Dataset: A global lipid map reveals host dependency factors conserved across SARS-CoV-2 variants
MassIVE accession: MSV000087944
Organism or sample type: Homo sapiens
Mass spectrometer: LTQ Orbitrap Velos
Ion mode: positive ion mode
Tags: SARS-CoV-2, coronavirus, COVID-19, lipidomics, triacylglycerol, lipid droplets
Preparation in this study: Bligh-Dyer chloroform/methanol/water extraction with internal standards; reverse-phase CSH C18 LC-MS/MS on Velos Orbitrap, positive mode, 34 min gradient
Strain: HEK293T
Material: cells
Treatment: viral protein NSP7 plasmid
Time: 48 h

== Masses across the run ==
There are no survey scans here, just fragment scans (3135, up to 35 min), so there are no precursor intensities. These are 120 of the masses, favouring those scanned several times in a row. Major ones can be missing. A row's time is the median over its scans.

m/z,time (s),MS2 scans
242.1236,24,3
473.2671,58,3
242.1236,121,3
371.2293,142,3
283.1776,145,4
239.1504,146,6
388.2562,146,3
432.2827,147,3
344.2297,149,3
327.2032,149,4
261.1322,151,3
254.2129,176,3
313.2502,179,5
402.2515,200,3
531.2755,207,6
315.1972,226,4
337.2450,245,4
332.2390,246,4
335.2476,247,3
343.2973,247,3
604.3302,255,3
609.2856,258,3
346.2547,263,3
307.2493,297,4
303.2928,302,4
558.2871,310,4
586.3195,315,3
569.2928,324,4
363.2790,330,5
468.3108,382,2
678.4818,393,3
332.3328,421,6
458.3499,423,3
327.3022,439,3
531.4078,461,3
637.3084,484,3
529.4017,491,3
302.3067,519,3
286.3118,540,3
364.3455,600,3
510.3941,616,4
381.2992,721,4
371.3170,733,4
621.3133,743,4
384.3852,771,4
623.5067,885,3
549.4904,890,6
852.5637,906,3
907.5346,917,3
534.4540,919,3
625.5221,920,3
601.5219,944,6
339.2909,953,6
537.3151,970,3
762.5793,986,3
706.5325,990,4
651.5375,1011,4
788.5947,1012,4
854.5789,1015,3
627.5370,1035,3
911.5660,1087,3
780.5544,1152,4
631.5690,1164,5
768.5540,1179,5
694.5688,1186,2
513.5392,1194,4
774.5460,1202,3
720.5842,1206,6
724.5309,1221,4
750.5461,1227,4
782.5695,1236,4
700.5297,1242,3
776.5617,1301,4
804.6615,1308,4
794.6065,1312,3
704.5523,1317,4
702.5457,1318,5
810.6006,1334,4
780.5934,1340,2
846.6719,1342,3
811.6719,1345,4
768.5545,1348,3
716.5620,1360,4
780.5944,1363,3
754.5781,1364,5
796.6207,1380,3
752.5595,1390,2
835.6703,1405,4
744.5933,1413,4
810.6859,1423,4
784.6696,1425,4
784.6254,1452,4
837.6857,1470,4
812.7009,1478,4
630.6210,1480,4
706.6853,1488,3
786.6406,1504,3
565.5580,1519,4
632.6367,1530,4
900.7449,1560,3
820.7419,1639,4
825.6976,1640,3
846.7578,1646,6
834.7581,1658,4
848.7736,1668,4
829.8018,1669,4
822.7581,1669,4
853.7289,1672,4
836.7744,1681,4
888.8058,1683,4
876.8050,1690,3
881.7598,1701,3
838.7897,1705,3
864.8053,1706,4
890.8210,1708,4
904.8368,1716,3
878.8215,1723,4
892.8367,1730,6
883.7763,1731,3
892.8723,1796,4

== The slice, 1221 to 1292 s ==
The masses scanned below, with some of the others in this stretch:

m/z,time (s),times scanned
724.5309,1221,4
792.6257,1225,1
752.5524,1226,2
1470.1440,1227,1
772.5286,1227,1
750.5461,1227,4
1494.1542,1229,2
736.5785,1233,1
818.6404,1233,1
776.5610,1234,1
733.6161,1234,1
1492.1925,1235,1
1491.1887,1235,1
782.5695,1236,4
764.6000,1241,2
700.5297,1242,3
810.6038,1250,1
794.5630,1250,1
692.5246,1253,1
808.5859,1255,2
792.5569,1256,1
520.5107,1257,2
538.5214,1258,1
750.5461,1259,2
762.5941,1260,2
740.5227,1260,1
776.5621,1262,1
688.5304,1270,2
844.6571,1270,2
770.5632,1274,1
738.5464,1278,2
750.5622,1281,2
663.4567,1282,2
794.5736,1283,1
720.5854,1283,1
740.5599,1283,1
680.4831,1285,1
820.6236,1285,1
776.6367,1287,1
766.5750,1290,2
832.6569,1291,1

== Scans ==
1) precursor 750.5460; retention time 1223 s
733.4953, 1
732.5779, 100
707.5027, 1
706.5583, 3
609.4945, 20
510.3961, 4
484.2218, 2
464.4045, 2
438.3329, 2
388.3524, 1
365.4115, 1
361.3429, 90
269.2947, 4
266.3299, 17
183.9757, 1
Best ion formula, uncertain: C43H77NO7P+. A better scan would help confirm this. Some main peaks are unassigned, so the spectrum may be mixed.

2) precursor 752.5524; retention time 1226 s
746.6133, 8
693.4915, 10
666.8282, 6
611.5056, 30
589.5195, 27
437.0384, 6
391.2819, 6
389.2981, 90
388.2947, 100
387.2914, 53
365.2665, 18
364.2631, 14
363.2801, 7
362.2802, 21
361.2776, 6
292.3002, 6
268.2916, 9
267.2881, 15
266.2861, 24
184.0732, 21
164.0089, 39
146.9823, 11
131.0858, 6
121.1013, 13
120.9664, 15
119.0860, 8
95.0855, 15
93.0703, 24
Small ions: 131.0858 C10H11+, 121.1013 C9H13+, 119.0860 C9H11+, 95.0855 C7H11+, 93.0703 C7H9+.

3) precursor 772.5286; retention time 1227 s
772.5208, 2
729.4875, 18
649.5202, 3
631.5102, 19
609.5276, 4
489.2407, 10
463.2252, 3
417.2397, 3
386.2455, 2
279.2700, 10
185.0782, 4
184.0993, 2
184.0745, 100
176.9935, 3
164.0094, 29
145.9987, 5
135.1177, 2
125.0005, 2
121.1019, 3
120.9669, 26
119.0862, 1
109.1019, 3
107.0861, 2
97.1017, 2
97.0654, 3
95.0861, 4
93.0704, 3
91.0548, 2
Best ion formula, uncertain: C43H76NNaO7P+. Class: Glycerophospholipids.
Peak assignments:
- 95.0861: C7H11+
- 145.9987: C2H6NNaO3P+
- 164.0094: C2H8NNaO4P+
- 279.2700: C19H35O+
- 489.2407: C25H39NaO6P+
- 609.5276: C41H69O3+ loss of C2H7NNaO4P
- 729.4875: C41H71NaO7P+ loss of C2H5N
- 772.5208: precursor

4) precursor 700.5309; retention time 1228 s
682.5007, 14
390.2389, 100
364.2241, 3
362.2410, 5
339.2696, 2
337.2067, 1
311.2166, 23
Best ion formula, uncertain: C39H75NO7P+. A better scan would help confirm this.

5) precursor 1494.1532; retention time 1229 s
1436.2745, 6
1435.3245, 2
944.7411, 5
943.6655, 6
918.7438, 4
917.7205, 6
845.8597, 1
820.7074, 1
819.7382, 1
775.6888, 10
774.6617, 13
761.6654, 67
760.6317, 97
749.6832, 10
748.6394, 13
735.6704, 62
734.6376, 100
Best ion formula, uncertain: C80H164N2NaO16P2+. This ion alone may not settle the call. Some main peaks are unassigned, so the spectrum may be mixed.

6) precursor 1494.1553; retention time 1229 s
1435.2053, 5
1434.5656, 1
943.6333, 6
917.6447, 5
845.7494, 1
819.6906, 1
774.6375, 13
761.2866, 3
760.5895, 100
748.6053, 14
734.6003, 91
Best ion formula, uncertain: C80H164N2NaO16P2+. This ion alone may not settle the call. Some main peaks are unassigned, so the spectrum may be mixed.

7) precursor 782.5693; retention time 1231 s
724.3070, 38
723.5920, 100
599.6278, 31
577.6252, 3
Best ion formula, uncertain: C42H82NNaO8P+. A better scan would help confirm this.

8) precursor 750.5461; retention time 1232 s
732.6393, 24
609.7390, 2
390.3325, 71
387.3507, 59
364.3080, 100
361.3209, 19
Best ion formula, uncertain: C43H77NO7P+. A better scan would help confirm this.

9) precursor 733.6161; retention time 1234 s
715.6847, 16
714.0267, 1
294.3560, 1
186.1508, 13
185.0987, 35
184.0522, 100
Best ion formula, uncertain: C41H84N2O6P+. The selected precursor is its M+2 isotope peak.

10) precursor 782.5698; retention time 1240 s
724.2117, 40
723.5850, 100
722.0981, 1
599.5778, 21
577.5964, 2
Best ion formula, uncertain: C42H82NNaO8P+. A better scan would help confirm this. Some main peaks are unassigned, so the spectrum may be mixed.

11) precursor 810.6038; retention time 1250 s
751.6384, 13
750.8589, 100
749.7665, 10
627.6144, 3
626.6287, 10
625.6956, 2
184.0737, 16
Best ion formula, uncertain: C46H85NO8P+. Some main peaks are unassigned, so the spectrum may be mixed.

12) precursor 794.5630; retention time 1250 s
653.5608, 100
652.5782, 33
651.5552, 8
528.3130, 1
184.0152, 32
Best ion formula, uncertain: C45H79NO8P+. The selected precursor is its M+2 isotope peak.

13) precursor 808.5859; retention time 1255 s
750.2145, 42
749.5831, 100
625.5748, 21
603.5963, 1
Best ion formula, uncertain: C44H84NNaO8P+. A better scan would help confirm this.

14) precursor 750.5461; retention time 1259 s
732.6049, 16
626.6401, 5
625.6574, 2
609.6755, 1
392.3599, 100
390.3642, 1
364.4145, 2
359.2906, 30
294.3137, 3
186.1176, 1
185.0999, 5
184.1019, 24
Best ion formula, uncertain: C43H77NO7P+. Class: Glycerophospholipids. A better scan would help confirm this.

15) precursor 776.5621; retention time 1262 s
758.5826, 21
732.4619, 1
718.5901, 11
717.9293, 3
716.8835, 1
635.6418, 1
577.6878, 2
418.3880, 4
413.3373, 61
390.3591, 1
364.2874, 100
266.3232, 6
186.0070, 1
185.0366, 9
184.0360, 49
Best ion formula, uncertain: C45H79NO7P+. A better scan would help confirm this.

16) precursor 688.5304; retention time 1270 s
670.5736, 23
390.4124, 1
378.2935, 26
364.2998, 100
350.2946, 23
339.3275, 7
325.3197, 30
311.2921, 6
C38H75NO7P+; most likely C38H74NO7P as [M+H]+. No structure assigned. Class: Glycerophospholipids. A better scan would help confirm this.
Peak assignments:
- 339.3275: C22H43O2+
- 364.2998: C19H43NO3P+

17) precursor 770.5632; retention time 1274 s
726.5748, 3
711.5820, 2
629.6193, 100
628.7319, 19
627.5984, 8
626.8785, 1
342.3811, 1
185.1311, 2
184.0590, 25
Best ion formula, uncertain: C43H79NO8P+. The selected precursor is its M+2 isotope peak.

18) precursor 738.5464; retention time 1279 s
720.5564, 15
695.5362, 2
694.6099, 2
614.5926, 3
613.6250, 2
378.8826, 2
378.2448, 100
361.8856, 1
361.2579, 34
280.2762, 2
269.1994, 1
Best ion formula, uncertain: C42H77NO7P+. Class: Glycerophospholipids. A better scan would help confirm this.
Peak assignments:
- 378.2448: C25H32NO2+

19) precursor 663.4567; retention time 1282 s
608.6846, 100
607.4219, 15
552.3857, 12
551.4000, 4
The ion is C42H64O4P+. A better scan would help confirm this. Some main peaks are unassigned, so the spectrum may be mixed.

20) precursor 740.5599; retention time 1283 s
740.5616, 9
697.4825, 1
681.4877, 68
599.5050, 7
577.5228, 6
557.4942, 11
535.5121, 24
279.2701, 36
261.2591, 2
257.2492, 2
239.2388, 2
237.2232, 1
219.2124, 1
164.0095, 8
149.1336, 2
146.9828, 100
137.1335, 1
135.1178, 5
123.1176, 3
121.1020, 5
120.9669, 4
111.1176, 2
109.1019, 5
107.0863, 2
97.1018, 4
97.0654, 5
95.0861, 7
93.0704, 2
C40H80NNaO7P+; most likely C40H80NO7P as [M+Na]+. No structure assigned. Class: Glycerophospholipids.
Peak assignments:
- 95.0861: C7H11+
- 97.0654: C6H9O+
- 109.1019: C8H13+
- 121.1020: C9H13+
- 135.1178: C10H15+
- 146.9828: C2H5NaO4P+
- 164.0095: C2H8NNaO4P+
- 279.2701: C19H35O+
- 535.5121: C35H67O3+
- 577.5228: C37H69O4+
- 681.4877: C37H71NaO7P+ loss of C3H9N
- 740.5616: precursor

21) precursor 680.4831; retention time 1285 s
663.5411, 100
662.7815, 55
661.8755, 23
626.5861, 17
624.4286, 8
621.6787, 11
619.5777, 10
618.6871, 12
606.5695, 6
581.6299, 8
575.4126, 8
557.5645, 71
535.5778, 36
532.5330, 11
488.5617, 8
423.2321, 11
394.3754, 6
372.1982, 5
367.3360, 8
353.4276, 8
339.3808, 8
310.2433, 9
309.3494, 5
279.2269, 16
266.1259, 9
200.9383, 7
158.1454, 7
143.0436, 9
Best ion formula, uncertain: C42H67NO4P+. This ion alone may not settle the call. Some main peaks are unassigned, so the spectrum may be mixed.

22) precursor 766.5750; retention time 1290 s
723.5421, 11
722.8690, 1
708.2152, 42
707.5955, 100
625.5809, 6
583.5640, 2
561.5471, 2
Best ion formula, uncertain: C44H81NO7P+. A better scan would help confirm this. Some main peaks are unassigned, so the spectrum may be mixed.

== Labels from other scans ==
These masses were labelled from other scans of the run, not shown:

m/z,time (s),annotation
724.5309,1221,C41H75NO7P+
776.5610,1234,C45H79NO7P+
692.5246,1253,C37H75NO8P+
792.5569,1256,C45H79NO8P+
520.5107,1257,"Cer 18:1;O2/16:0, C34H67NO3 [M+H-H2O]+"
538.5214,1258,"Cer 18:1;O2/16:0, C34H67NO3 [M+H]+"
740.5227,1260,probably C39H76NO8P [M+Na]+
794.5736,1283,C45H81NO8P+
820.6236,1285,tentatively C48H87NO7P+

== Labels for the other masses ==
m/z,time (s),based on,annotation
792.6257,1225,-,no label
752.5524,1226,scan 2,no label
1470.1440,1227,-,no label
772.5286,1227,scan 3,tentatively C43H76NNaO7P+
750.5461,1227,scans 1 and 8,tentatively C43H77NO7P+ (the spectrum may be mixed)
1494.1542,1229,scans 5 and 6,tentatively C80H164N2NaO16P2+ (the spectrum may be mixed)
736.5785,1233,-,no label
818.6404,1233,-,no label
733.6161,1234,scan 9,perhaps an isotope peak of C41H84N2O6P+
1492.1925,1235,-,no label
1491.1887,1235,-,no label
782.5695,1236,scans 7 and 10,tentatively C42H82NNaO8P+
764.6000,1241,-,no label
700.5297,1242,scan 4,tentatively C39H75NO7P+
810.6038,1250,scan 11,tentatively C46H85NO8P+ (the spectrum may be mixed)
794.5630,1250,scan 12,perhaps an isotope peak of C45H79NO8P+
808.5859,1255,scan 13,tentatively C44H84NNaO8P+
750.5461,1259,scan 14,tentatively C43H77NO7P+
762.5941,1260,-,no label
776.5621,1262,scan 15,tentatively C45H79NO7P+
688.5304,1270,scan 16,probably C38H74NO7P [M+H]+
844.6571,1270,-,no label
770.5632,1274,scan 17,perhaps an isotope peak of C43H79NO8P+
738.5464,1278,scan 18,tentatively C42H77NO7P+
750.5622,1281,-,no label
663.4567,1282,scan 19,probably C42H64O4P+ (the spectrum may be mixed)
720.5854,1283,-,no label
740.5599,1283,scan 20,probably C40H80NO7P [M+Na]+
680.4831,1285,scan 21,tentatively C42H67NO4P+ (the spectrum may be mixed)
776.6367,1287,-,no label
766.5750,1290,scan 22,tentatively C44H81NO7P+ (the spectrum may be mixed)
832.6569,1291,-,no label